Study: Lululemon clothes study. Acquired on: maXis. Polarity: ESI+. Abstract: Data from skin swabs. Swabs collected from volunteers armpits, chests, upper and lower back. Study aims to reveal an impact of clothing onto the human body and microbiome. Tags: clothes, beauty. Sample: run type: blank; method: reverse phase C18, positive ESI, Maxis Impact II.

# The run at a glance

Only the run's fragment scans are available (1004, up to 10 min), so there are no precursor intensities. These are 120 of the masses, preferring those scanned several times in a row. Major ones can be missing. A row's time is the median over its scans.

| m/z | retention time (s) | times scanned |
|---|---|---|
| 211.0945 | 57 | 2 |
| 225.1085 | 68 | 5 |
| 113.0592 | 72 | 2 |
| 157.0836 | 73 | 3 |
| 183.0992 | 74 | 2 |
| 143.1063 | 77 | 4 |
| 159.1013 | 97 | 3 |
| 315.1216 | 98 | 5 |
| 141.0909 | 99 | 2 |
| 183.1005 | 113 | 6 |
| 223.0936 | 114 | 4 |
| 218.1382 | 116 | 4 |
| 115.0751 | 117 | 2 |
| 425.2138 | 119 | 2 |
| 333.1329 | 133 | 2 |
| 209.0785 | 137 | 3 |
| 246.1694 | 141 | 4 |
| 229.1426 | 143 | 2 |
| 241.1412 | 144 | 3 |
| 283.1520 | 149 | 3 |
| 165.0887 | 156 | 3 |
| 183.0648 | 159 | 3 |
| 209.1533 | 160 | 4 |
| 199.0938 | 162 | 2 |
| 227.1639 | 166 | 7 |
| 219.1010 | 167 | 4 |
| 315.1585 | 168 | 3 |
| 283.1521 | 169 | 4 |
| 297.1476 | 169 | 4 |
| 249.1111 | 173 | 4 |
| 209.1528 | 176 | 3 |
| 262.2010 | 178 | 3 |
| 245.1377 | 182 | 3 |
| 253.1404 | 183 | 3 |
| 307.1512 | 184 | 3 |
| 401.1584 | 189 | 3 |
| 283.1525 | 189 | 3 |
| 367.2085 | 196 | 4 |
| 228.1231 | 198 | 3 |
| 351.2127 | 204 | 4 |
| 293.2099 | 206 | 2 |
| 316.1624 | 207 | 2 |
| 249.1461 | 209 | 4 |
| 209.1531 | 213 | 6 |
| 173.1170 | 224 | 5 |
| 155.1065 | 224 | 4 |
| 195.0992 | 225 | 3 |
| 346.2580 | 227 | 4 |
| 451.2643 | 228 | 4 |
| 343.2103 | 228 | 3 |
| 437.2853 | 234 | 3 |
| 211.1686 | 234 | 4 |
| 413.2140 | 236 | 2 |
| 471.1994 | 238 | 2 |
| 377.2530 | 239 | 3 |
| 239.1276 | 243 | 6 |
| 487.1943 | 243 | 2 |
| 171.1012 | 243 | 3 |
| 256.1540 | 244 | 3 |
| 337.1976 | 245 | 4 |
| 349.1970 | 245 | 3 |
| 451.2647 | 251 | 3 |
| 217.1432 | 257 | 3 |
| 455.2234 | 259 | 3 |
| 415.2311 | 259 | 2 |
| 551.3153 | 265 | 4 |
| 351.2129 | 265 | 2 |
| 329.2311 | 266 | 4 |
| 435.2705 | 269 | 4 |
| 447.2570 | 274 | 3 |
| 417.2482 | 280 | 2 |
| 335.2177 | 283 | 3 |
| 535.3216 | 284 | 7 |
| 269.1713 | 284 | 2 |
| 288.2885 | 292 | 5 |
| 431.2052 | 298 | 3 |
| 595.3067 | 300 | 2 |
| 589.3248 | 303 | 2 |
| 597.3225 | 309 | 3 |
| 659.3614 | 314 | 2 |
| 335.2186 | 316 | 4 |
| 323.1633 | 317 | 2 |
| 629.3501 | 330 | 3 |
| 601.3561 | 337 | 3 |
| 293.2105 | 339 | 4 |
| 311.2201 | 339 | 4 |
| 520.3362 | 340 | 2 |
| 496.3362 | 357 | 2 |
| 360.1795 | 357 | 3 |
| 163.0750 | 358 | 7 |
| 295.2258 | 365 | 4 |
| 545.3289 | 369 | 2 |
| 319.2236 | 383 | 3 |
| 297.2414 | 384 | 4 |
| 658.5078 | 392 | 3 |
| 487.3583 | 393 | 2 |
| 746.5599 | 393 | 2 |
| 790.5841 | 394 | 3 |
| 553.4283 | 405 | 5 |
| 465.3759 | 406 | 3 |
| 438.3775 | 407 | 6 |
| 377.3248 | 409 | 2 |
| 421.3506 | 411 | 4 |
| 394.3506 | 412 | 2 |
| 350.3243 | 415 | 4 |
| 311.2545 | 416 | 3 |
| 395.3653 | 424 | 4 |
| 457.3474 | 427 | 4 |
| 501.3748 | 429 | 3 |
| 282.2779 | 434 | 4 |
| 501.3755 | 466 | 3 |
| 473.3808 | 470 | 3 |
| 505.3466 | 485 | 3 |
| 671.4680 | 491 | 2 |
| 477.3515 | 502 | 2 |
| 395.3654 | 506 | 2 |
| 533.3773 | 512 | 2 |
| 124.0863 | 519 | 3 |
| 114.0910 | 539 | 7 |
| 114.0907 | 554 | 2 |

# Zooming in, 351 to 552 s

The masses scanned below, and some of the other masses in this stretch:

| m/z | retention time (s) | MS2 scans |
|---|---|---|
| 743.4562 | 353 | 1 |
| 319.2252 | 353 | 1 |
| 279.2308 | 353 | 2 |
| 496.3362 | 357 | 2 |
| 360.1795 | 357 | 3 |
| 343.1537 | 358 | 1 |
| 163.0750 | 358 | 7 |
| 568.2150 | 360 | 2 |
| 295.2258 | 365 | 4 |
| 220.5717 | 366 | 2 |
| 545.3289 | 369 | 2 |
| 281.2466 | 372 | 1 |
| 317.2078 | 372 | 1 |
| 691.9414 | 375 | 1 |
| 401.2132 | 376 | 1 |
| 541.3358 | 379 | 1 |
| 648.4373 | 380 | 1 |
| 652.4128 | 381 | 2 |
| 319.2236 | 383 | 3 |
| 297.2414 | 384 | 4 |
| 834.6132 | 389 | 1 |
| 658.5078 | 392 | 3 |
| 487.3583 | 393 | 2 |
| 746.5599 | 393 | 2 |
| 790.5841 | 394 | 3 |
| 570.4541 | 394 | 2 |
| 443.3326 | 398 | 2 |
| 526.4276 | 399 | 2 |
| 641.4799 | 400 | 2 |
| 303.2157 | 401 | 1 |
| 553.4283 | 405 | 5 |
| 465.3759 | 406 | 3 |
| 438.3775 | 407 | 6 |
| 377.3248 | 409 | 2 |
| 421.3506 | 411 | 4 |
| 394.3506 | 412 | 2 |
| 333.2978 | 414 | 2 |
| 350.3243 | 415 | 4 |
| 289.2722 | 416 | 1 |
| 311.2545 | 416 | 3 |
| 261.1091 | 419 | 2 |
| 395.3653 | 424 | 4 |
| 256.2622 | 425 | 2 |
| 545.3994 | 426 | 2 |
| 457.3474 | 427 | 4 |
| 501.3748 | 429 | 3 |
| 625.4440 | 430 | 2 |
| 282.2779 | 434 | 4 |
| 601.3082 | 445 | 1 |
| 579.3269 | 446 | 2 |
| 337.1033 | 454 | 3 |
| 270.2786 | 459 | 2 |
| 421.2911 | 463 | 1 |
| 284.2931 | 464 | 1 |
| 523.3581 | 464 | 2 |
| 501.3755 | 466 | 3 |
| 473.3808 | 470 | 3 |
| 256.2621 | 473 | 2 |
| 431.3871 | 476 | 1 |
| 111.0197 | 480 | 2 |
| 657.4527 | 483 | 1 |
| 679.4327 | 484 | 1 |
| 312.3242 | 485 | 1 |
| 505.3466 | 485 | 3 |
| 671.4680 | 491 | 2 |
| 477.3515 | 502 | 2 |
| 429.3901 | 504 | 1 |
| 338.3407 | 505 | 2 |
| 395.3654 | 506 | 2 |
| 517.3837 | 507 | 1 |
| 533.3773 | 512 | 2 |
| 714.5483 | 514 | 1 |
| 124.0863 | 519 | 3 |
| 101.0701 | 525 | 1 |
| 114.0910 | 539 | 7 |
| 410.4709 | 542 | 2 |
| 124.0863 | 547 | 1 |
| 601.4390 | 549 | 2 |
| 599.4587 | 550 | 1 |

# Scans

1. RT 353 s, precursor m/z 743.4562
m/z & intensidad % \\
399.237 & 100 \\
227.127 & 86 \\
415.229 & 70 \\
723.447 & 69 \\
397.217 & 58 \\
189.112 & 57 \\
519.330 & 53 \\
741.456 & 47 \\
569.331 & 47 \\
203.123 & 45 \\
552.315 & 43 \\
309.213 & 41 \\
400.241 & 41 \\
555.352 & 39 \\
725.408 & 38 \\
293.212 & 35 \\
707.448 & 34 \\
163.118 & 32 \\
Losses from the precursor: HF to 723.447.

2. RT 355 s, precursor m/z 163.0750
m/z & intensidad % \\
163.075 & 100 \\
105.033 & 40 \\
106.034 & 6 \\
Ion formula C10H11O2+; adduct and structure open. Confidence 1.00.
Chance of each structure:
Allyl benzoate, C=CCOC(=O)c1ccccc1 as [M+H]+ (37%)
Benzoylacetone, CC(=O)CC(=O)c1ccccc1 as [M+H]+ (11%)
3-hydroxypropyl benzoate, O=C(OCCCO)c1ccccc1 as [M+H-H2O]+ (6%)
something else (46%)
Peak formulas, by exact mass:
163.075: C10H11O2+ precursor
105.033: C7H5O+

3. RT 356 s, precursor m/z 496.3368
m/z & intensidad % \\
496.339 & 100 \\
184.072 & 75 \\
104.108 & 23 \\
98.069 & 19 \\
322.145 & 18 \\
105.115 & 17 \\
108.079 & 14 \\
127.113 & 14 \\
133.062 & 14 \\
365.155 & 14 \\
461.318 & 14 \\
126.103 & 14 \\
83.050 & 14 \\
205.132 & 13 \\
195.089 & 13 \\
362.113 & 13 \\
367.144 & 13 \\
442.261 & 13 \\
Level 3: LPC 16:0 | C24H50NO7P | [M+H]+.
Peak formulas, by exact mass:
496.339: C24H51NO7P+ precursor
184.072: C5H15NO4P+
127.113: C8H15O+
104.108: C5H14NO+
83.050: C5H7O+

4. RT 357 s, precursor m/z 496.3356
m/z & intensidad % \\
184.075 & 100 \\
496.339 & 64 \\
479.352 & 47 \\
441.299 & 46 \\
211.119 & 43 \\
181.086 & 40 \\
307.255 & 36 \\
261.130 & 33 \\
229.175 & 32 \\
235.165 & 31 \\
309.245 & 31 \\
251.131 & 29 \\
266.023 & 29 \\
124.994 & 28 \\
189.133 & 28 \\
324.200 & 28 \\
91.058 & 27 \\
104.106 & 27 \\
Best ion formula, uncertain: C24H51NO7P+. This scan alone may not settle the call.

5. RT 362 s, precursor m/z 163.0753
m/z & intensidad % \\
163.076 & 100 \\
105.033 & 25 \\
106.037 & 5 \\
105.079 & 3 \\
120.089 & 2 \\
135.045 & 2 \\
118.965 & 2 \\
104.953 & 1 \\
Ion C10H11O2+, likely [M+H]+ of C10H10O2; structure open. Confidence 0.95.
Chance of each structure for C10H10O2 [M+H]+:
Benzoylacetone, CC(=O)CC(=O)c1ccccc1 (41%)
Allyl benzoate, C=CCOC(=O)c1ccccc1 (10%)
5-ethoxy-2-benzofuran, CCOc1ccc2cocc2c1 (9%)
something else (40%)
Peak formulas, by exact mass:
163.076: C10H11O2+ precursor
135.045: C8H7O2+
105.033: C7H5O+

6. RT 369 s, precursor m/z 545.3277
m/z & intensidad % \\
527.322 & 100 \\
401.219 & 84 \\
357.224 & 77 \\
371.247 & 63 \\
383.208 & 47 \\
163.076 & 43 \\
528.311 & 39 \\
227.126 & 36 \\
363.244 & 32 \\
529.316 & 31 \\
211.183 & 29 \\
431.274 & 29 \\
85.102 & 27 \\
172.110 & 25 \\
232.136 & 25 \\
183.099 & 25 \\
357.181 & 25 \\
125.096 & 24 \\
Losses from the precursor: H2O to 527.322. By mass alone: 85.102 C6H13+.

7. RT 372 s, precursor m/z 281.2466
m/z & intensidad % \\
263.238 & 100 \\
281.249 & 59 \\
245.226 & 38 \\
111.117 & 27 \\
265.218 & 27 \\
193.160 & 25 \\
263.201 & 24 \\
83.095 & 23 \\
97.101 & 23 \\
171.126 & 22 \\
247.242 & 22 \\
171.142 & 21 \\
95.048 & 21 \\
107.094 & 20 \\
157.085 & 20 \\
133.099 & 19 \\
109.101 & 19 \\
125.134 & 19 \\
Ion formula C18H33O2+; adduct and structure open. Confidence 0.96.
Peak formulas, by exact mass:
281.249: C18H33O2+ precursor
265.218: C17H29O2+
263.238: C18H31O+
245.226: C18H29+
193.160: C13H21O+
133.099: C10H13+
125.134: C9H17+
111.117: C8H15+
109.101: C8H13+
97.101: C7H13+
95.048: C6H7O+

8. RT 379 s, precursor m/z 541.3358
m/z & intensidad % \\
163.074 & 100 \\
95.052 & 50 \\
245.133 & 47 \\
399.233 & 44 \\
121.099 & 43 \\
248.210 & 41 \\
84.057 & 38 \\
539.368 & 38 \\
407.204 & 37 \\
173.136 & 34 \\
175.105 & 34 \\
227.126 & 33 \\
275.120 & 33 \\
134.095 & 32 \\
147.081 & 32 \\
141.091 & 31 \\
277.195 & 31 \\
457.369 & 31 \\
Best ion formula, uncertain: C29H49O9+. This ion alone may not settle the call. Some main peaks are unassigned, so the spectrum may be mixed.

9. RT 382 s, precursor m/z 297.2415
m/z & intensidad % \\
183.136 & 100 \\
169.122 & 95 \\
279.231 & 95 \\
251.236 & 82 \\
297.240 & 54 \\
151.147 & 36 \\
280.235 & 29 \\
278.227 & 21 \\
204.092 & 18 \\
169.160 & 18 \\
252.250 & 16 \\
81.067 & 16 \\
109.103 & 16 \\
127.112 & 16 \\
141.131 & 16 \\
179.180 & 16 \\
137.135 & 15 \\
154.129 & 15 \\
Ion formula C18H33O3+; adduct and structure open. Confidence 1.00.
Peak formulas, by exact mass:
297.240: C18H33O3+ precursor
279.231: C18H31O2+
251.236: C17H31O+
183.136: C11H19O2+
179.180: C13H23+
169.160: C11H21O+
169.122: C10H17O2+
151.147: C11H19+
127.112: C8H15O+
109.103: C8H13+

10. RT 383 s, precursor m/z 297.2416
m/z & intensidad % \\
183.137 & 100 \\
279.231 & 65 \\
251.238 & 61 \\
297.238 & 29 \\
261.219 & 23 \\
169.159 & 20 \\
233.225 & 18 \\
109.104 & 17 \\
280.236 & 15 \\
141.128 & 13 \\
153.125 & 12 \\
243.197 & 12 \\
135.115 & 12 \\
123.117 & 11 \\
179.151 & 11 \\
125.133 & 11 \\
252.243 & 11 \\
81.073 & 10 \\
Ion formula C18H33O3+; adduct and structure open. Confidence 1.00.
Peak formulas, by exact mass:
279.231: C18H31O2+
261.219: C18H29O+
251.238: C17H31O+
243.197: C14H27O3+
233.225: C17H29+
183.137: C11H19O2+
169.159: C11H21O+
141.128: C9H17O+
135.115: C10H15+
125.133: C9H17+
123.117: C9H15+

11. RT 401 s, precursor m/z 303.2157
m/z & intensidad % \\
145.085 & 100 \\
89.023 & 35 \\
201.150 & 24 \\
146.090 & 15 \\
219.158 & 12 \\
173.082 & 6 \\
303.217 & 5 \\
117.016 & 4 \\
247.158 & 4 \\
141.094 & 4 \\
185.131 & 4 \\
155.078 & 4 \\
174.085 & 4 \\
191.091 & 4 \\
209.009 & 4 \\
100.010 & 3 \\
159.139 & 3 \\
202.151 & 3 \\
Ion C16H31O5+, likely [M+H]+ of C16H30O5; structure open. Confidence 0.95. Likely class: Fatty Acyls.
Chance of each structure for C16H30O5 [M+H]+:
dibutyl 2-butoxybutanedioate, CCCCOC(=O)CC(OCCCC)C(=O)OCCCC (50%)
bis(2-methylpropyl) 2-(2-methylpropoxy)butanedioate, CC(C)COC(=O)CC(OCC(C)C)C(=O)OCC(C)C (15%)
something else (35%)
Peak formulas, by exact mass:
303.217: C16H31O5+ precursor
219.158: C11H23O4+
201.150: C11H21O3+
185.131: C14H17+
173.082: C8H13O4+
145.085: C7H13O3+
117.016: C4H5O4+
89.023: C3H5O3+

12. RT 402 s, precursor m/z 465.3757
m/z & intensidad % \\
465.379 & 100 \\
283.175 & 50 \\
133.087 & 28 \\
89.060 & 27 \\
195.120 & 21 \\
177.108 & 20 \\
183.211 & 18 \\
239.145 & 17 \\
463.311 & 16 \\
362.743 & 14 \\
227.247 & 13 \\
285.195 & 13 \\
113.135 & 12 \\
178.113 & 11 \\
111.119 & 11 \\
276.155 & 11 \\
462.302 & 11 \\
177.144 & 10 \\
Best ion formula, uncertain: C25H53O7+. This scan alone may not settle the call.

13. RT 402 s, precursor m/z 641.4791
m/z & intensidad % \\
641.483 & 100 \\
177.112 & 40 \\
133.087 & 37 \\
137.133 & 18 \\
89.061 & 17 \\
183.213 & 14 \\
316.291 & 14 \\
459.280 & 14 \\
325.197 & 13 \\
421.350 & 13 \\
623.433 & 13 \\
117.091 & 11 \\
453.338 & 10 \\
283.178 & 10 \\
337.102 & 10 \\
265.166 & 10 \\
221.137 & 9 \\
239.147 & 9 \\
Best ion formula, uncertain: C33H69O11+. This scan alone may not settle the call. Confidence 0.70.
Chance of each structure for C33H68O11 [M+H]+:
C13-Alcohol-10-ethoxylate, CCCCCCCCCCCCCOCCOCCOCCOCCOCCOCCOCCOCCOCCOCCO (13%)
something else (87%)
Peak formulas, by exact mass:
641.483: C33H69O11+ precursor
459.280: C20H43O11+
453.338: C23H49O8+
421.350: C23H49O6+
283.178: C12H27O7+
265.166: C12H25O6+
239.147: C10H23O6+
221.137: C10H21O5+
183.213: C13H27+
177.112: C8H17O4+
137.133: C10H17+
133.087: C6H13O3+
117.091: C6H13O2+
89.061: C4H9O2+

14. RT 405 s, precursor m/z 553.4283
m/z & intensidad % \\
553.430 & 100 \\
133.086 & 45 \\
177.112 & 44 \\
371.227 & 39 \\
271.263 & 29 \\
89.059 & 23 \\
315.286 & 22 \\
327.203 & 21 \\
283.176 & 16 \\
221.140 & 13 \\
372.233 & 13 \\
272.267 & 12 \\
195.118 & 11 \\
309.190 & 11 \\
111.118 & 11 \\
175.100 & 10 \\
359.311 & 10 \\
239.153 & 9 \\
Ion C29H61O9+, likely [M+H]+ of C29H60O9; structure open. Confidence 0.91. Likely class: Organooxygen compounds.
Chance of each structure for C29H60O9 [M+H]+:
CCCCCCCCCCCCCOCCOCCOCCOCCOCCOCCOCCOCCO (36%)
CC(C)CCCCCCCCCCOCCOCCOCCOCCOCCOCCOCCOCCO (5%)
something else (59%)
Peak formulas, by exact mass:
553.430: C29H61O9+ precursor
371.227: C16H35O9+
327.203: C14H31O8+
315.286: C19H39O3+
309.190: C14H29O7+
283.176: C12H27O7+
271.263: C17H35O2+
221.140: C10H21O5+
195.118: C15H15+
177.112: C8H17O4+
133.086: C6H13O3+
111.118: C8H15+
89.059: C4H9O2+

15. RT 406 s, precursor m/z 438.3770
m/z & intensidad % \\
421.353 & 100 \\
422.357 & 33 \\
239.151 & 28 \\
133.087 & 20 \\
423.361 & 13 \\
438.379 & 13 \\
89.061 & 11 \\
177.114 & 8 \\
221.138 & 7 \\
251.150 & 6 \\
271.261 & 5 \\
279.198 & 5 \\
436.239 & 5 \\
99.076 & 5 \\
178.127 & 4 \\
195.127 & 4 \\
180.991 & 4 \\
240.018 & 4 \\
Ion C23H52NO6+, likely [M+NH4]+ of C23H48O6; structure open. Confidence 0.93. Likely class: Organooxygen compounds.
Chance of each structure for C23H48O6 [M+NH4]+:
2-[2-[2-[2-(2-tridecoxyethoxy)ethoxy]ethoxy]ethoxy]ethanol, CCCCCCCCCCCCCOCCOCCOCCOCCOCCO (37%)
CCCCCCCCCCC(C)COCCOCCOCCOCCOCCO (in silico) (3%)
something else (60%)
Peak formulas, by exact mass:
438.379: C23H52NO6+ precursor
421.353: C23H49O6+
239.151: C10H23O6+

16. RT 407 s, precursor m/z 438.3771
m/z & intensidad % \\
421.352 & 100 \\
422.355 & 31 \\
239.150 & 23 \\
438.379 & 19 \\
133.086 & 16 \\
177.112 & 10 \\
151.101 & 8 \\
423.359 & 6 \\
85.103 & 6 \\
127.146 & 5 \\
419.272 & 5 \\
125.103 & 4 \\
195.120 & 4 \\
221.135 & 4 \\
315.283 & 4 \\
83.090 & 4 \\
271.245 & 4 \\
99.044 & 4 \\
Ion C23H52NO6+, likely [M+NH4]+ of C23H48O6; structure open. Confidence 0.92. Likely class: Organooxygen compounds.
Chance of each structure for C23H48O6 [M+NH4]+:
2-[2-[2-[2-(2-tridecoxyethoxy)ethoxy]ethoxy]ethoxy]ethanol, CCCCCCCCCCCCCOCCOCCOCCOCCOCCO (37%)
CCCCCCCCCCC(C)COCCOCCOCCOCCOCCO (in silico) (3%)
something else (60%)
Peak formulas, by exact mass:
438.379: C23H52NO6+ precursor
421.352: C23H49O6+
239.150: C10H23O6+
85.103: C6H13+

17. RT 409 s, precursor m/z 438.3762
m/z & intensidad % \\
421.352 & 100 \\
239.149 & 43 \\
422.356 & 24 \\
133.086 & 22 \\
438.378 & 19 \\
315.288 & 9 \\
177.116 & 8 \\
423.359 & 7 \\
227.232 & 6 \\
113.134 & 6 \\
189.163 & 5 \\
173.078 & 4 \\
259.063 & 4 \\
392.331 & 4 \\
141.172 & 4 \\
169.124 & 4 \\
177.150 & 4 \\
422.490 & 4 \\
Ion C23H52NO6+, likely [M+NH4]+ of C23H48O6; structure open. Confidence 0.92. Likely class: Organooxygen compounds.
Chance of each structure for C23H48O6 [M+NH4]+:
2-[2-[2-[2-(2-tridecoxyethoxy)ethoxy]ethoxy]ethoxy]ethanol, CCCCCCCCCCCCCOCCOCCOCCOCCOCCO (37%)
CCCCCCCCCCC(C)COCCOCCOCCOCCOCCO (in silico) (3%)
something else (60%)
Peak formulas, by exact mass:
438.378: C23H52NO6+ precursor
421.352: C23H49O6+
239.149: C10H23O6+
189.163: C14H21+
177.150: C9H21O3+
169.124: C10H17O2+
113.134: C8H17+

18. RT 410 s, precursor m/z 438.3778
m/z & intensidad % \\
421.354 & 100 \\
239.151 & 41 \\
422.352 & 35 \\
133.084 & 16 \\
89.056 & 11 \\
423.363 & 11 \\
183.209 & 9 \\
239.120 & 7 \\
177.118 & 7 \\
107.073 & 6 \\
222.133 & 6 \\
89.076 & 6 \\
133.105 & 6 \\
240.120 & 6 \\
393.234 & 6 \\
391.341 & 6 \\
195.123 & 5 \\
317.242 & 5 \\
Ion formula C23H52NO6+; adduct and structure open. Confidence 0.99. Likely class: Organooxygen compounds.
Peak formulas, by exact mass:
422.352: C22H48NO6+
421.354: C23H49O6+
391.341: C22H47O5+
239.151: C10H23O6+
222.133: C9H20NO5+
195.123: C8H19O5+
183.209: C13H27+

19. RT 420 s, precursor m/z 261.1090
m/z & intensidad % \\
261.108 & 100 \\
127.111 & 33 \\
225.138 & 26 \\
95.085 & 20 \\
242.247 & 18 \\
Best ion formula, uncertain: C13H18NaO4+. Confidence 0.54.
Peak formulas, by exact mass:
261.108: C13H18NaO4+ precursor
127.111: C8H15O+

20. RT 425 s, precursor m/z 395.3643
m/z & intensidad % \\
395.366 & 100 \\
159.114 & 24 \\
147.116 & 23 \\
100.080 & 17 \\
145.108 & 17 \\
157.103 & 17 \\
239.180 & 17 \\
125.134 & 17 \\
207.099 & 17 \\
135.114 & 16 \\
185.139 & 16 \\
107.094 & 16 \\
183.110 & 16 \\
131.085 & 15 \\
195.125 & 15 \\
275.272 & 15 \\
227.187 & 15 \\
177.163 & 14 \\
Best ion formula, uncertain: C29H47+. This scan alone may not settle the call. Some main peaks are unassigned, so the spectrum may be mixed.

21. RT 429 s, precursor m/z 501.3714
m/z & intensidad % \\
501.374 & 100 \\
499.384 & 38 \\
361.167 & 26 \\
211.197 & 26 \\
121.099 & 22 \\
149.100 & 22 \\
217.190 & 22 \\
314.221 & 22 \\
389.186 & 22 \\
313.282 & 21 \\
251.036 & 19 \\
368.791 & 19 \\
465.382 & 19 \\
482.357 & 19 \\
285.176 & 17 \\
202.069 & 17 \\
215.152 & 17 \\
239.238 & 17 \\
Best ion formula, uncertain: C26H54NaO7+. This ion alone may not settle the call. Some main peaks are unassigned, so the spectrum may be mixed.

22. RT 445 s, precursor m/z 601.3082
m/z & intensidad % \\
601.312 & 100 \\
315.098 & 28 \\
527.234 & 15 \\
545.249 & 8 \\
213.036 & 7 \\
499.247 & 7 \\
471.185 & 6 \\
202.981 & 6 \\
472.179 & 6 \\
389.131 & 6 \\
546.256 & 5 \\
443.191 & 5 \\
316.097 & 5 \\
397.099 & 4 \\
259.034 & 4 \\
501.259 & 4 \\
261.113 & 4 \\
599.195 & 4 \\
Losses from the precursor: C4H8 to 545.249.

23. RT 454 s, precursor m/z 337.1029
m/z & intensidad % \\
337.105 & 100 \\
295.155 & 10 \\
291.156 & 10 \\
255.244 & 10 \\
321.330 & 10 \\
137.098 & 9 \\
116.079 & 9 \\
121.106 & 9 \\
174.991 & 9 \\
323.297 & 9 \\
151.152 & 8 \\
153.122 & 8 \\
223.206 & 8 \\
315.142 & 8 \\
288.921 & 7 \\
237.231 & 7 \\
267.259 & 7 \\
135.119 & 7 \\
Best ion formula, uncertain: C18H18NaO5+. This ion alone may not settle the call.

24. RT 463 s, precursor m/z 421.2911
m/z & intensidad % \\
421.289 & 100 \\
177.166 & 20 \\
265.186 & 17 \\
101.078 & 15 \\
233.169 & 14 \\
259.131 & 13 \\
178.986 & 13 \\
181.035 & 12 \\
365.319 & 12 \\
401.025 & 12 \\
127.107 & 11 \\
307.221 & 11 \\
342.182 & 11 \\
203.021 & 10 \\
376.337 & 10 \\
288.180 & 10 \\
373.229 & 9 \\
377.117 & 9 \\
Best ion formula, uncertain: C23H42NaO5+. This ion alone may not settle the call. Some main peaks are unassigned, so the spectrum may be mixed.

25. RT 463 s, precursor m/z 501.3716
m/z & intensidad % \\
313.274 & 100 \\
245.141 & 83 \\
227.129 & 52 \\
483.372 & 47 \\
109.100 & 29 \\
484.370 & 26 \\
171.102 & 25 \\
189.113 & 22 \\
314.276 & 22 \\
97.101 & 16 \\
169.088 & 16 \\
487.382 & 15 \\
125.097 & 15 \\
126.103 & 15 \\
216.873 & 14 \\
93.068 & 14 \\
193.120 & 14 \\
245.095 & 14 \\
Best ion formula, uncertain: C28H53O7+. This ion alone may not settle the call. Confidence 0.72.
Peak formulas, by exact mass:
483.372: C28H51O6+
313.274: C19H37O3+
245.141: C12H21O5+
227.129: C12H19O4+
189.113: C9H17O4+
171.102: C9H15O3+
169.088: C9H13O3+
125.097: C8H13O+
109.100: C8H13+
97.101: C7H13+
93.068: C7H9+

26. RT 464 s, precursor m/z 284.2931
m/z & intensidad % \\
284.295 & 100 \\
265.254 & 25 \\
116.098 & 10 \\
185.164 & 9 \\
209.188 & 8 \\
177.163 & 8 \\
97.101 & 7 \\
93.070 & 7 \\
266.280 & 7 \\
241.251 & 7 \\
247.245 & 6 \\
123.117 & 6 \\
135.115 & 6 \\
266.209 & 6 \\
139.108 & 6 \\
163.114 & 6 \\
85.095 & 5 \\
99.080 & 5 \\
Best ion formula, uncertain: C18H38NO+. This scan alone may not settle the call.

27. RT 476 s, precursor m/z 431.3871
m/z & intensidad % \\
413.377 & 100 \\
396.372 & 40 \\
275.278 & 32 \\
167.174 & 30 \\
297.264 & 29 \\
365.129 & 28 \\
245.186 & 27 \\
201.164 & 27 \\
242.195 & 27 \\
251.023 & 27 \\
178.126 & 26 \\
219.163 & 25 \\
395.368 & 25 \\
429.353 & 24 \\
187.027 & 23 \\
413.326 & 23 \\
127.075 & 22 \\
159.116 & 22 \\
Best ion formula, uncertain: C29H51O2+. Some main peaks are unassigned, so the spectrum may be mixed.

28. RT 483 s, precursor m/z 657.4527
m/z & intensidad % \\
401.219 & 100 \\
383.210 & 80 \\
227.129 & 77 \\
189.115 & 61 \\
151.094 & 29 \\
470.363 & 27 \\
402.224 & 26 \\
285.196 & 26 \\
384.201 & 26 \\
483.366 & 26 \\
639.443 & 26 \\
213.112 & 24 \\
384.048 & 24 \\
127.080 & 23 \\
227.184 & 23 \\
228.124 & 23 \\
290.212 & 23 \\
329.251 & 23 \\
Best ion formula, uncertain: C36H65O10+.
Peak formulas, by exact mass:
639.443: C36H63O9+
483.366: C28H51O6+
401.219: C20H33O8+
383.210: C20H31O7+
329.251: C22H33O2+
227.129: C12H19O4+
213.112: C11H17O4+

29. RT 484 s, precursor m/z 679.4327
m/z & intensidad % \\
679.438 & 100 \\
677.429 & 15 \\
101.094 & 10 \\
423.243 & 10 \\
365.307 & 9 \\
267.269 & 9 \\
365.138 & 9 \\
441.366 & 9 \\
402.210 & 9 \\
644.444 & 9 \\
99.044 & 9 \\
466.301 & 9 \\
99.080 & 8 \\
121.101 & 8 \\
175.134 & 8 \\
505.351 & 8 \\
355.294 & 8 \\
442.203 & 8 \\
Best ion formula, uncertain: C36H64NaO10+. This ion alone may not settle the call. Confidence 0.71.
Peak formulas, by exact mass:
679.438: C36H64NaO10+ precursor
441.366: C28H50NaO2+
423.243: C23H35O7+
365.307: C23H41O3+
355.294: C23H40NaO+
267.269: C18H35O+
175.134: C9H19O3+
121.101: C9H13+
99.080: C6H11O+
99.044: C5H7O2+

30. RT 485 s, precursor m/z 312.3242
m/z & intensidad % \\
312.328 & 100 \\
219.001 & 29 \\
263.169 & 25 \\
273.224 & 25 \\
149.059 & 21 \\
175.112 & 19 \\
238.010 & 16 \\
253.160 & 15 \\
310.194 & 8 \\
Best ion formula, uncertain: C20H42NO+. This scan alone may not settle the call. Some main peaks are unassigned, so the spectrum may be mixed.

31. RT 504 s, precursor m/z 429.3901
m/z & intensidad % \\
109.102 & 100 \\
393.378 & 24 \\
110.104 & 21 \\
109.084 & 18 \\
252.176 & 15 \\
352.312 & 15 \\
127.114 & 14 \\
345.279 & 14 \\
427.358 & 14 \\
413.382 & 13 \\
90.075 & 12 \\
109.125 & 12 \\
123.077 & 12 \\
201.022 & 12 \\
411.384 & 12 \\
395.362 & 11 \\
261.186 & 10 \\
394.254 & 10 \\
Best ion formula, uncertain: C26H53O4+. This scan alone may not settle the call. Some main peaks are unassigned, so the spectrum may be mixed.

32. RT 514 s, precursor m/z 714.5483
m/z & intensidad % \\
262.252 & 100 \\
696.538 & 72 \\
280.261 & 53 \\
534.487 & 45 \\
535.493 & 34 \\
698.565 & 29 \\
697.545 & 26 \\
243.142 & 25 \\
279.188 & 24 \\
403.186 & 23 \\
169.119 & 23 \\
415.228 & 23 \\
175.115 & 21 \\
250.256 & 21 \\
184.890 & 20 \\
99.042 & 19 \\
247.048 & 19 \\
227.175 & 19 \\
Best ion formula, uncertain: C40H76NO9+. Confidence 0.80. Likely class: Sphingolipids.
Peak formulas, by exact mass:
696.538: C40H74NO8+
535.493: C38H63O+
534.487: C34H64NO3+
280.261: C18H34NO+
262.252: C18H32N+
99.042: C5H7O2+

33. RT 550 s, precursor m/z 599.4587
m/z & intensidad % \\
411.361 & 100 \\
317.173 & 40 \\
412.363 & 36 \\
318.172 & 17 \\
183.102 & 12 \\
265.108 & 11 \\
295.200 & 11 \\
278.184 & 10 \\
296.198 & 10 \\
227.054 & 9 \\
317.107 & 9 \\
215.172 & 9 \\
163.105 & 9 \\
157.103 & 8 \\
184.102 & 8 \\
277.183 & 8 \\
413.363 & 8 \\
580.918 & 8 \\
Best ion formula, uncertain: C38H63O5+. This scan alone may not settle the call. Confidence 0.70.
Chance of each structure for C38H62O5 [M+H]+:
CCC(CCC(C)C1CCC2C3C(=O)C=C4CC(OC(=O)CCCCCCCC(=O)O)CCC4(C)C3CCC12C)C(C)C (in silico) (10%)
something else (90%)
Peak formulas, by exact mass:
413.363: C25H49O4+
411.361: C29H47O+
317.173: C19H25O4+
277.183: C17H25O3+
265.108: C14H17O5+
183.102: C10H15O3+
157.103: C12H13+

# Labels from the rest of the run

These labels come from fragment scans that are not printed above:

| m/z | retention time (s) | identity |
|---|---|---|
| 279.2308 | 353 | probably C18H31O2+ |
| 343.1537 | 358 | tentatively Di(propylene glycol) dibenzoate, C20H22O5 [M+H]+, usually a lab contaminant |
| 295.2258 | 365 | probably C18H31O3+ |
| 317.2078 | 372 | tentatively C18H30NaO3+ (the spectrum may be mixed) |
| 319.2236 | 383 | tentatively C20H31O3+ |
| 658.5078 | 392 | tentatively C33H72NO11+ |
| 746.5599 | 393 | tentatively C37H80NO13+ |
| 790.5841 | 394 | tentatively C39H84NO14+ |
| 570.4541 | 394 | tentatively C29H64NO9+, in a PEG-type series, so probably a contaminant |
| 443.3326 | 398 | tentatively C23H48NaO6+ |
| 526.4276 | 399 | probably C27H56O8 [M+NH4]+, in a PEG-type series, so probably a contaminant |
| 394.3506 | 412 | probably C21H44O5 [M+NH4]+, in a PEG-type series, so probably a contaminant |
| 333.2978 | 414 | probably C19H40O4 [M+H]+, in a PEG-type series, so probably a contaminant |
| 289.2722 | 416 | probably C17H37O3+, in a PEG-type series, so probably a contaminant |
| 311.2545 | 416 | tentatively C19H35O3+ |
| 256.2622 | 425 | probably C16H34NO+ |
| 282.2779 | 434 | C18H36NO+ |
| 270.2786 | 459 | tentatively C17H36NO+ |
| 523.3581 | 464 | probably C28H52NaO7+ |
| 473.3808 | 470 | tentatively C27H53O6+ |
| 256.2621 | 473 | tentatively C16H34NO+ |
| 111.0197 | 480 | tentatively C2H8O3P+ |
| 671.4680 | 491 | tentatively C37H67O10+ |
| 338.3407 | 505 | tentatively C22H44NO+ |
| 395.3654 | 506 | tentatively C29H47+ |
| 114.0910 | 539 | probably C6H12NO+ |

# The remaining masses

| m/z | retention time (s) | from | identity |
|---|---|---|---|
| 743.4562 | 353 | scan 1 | unknown |
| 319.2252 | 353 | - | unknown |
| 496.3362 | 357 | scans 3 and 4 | LPC 16:0, C24H50NO7P [M+H]+ |
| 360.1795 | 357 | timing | probably [M+NH4]+ of the molecule that gives 343.1537 (tentatively Di(propylene glycol) dibenzoate), usually a lab contaminant |
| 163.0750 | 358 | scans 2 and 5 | probably C10H10O2 [M+H]+ |
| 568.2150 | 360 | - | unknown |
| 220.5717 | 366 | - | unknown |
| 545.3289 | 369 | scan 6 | unknown |
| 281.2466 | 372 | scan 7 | C18H33O2+ |
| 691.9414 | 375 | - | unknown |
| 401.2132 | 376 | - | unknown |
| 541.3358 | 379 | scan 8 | tentatively C29H49O9+ (the spectrum may be mixed) |
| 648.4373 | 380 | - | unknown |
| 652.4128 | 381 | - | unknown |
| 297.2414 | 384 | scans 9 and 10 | C18H33O3+ |
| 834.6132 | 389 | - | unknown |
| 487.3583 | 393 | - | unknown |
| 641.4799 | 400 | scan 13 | tentatively C33H69O11+, in a PEG-type series, so probably a contaminant |
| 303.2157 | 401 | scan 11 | probably C16H30O5 [M+H]+ |
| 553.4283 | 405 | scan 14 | probably C29H60O9 [M+H]+, in a PEG-type series, so probably a contaminant |
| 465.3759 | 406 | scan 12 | tentatively C25H53O7+, in a PEG-type series, so probably a contaminant |
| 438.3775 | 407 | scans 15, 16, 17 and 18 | probably C23H48O6 [M+NH4]+, in a PEG-type series, so probably a contaminant |
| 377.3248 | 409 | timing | probably [M+H]+ of the molecule that gives 394.3506 (C21H44O5), in a PEG-type series, so probably a contaminant |
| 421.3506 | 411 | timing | probably [M+H]+ of the molecule that gives 438.3775 (C23H48O6), in a PEG-type series, so probably a contaminant |
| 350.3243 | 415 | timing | probably [M+NH4]+ of the molecule that gives 333.2978 (C19H40O4), in a PEG-type series, so probably a contaminant |
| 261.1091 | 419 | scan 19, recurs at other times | tentatively C13H18NaO4+ (perhaps background, or a peak's tail) |
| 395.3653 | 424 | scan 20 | tentatively C29H47+ (the spectrum may be mixed) |
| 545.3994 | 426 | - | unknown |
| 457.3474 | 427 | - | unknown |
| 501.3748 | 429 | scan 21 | tentatively C26H54NaO7+ (the spectrum may be mixed) |
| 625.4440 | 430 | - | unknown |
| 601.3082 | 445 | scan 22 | unknown |
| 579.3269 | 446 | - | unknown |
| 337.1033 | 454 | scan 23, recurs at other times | tentatively C18H18NaO5+ (perhaps background, or a peak's tail) |
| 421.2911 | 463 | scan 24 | tentatively C23H42NaO5+ (the spectrum may be mixed) |
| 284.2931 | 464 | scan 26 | tentatively C18H38NO+ |
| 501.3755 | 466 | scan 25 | tentatively C28H53O7+ |
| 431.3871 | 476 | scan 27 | tentatively C29H51O2+ (the spectrum may be mixed) |
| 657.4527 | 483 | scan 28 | tentatively C36H65O10+ |
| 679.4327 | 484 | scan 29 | tentatively C36H64NaO10+ |
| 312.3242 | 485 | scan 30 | tentatively C20H42NO+ (the spectrum may be mixed) |
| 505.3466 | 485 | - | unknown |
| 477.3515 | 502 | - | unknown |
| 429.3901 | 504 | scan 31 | tentatively C26H53O4+ (the spectrum may be mixed) |
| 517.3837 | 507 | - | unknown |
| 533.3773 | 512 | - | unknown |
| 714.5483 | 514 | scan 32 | tentatively C40H76NO9+ |
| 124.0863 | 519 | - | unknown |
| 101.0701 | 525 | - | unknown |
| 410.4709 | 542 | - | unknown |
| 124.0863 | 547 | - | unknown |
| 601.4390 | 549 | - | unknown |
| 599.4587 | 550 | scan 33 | tentatively C38H63O5+ |

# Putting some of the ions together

- At 358 s, 2 masses probably come from one molecule, tentatively Di(propylene glycol) dibenzoate (C20H22O5), usually a lab contaminant: 343.1537 [M+H]+ and 360.1795 [M+NH4]+.
- At 407 s, 2 masses probably come from one molecule, C23H48O6, in a PEG-type series, so probably a contaminant: 438.3775 [M+NH4]+ and 421.3506 [M+H]+.
- At 412 s, 2 masses probably come from one molecule, C21H44O5, in a PEG-type series, so probably a contaminant: 394.3506 [M+NH4]+ and 377.3248 [M+H]+.
- At 414 s, 2 masses probably come from one molecule, C19H40O4, in a PEG-type series, so probably a contaminant: 333.2978 [M+H]+ and 350.3243 [M+NH4]+.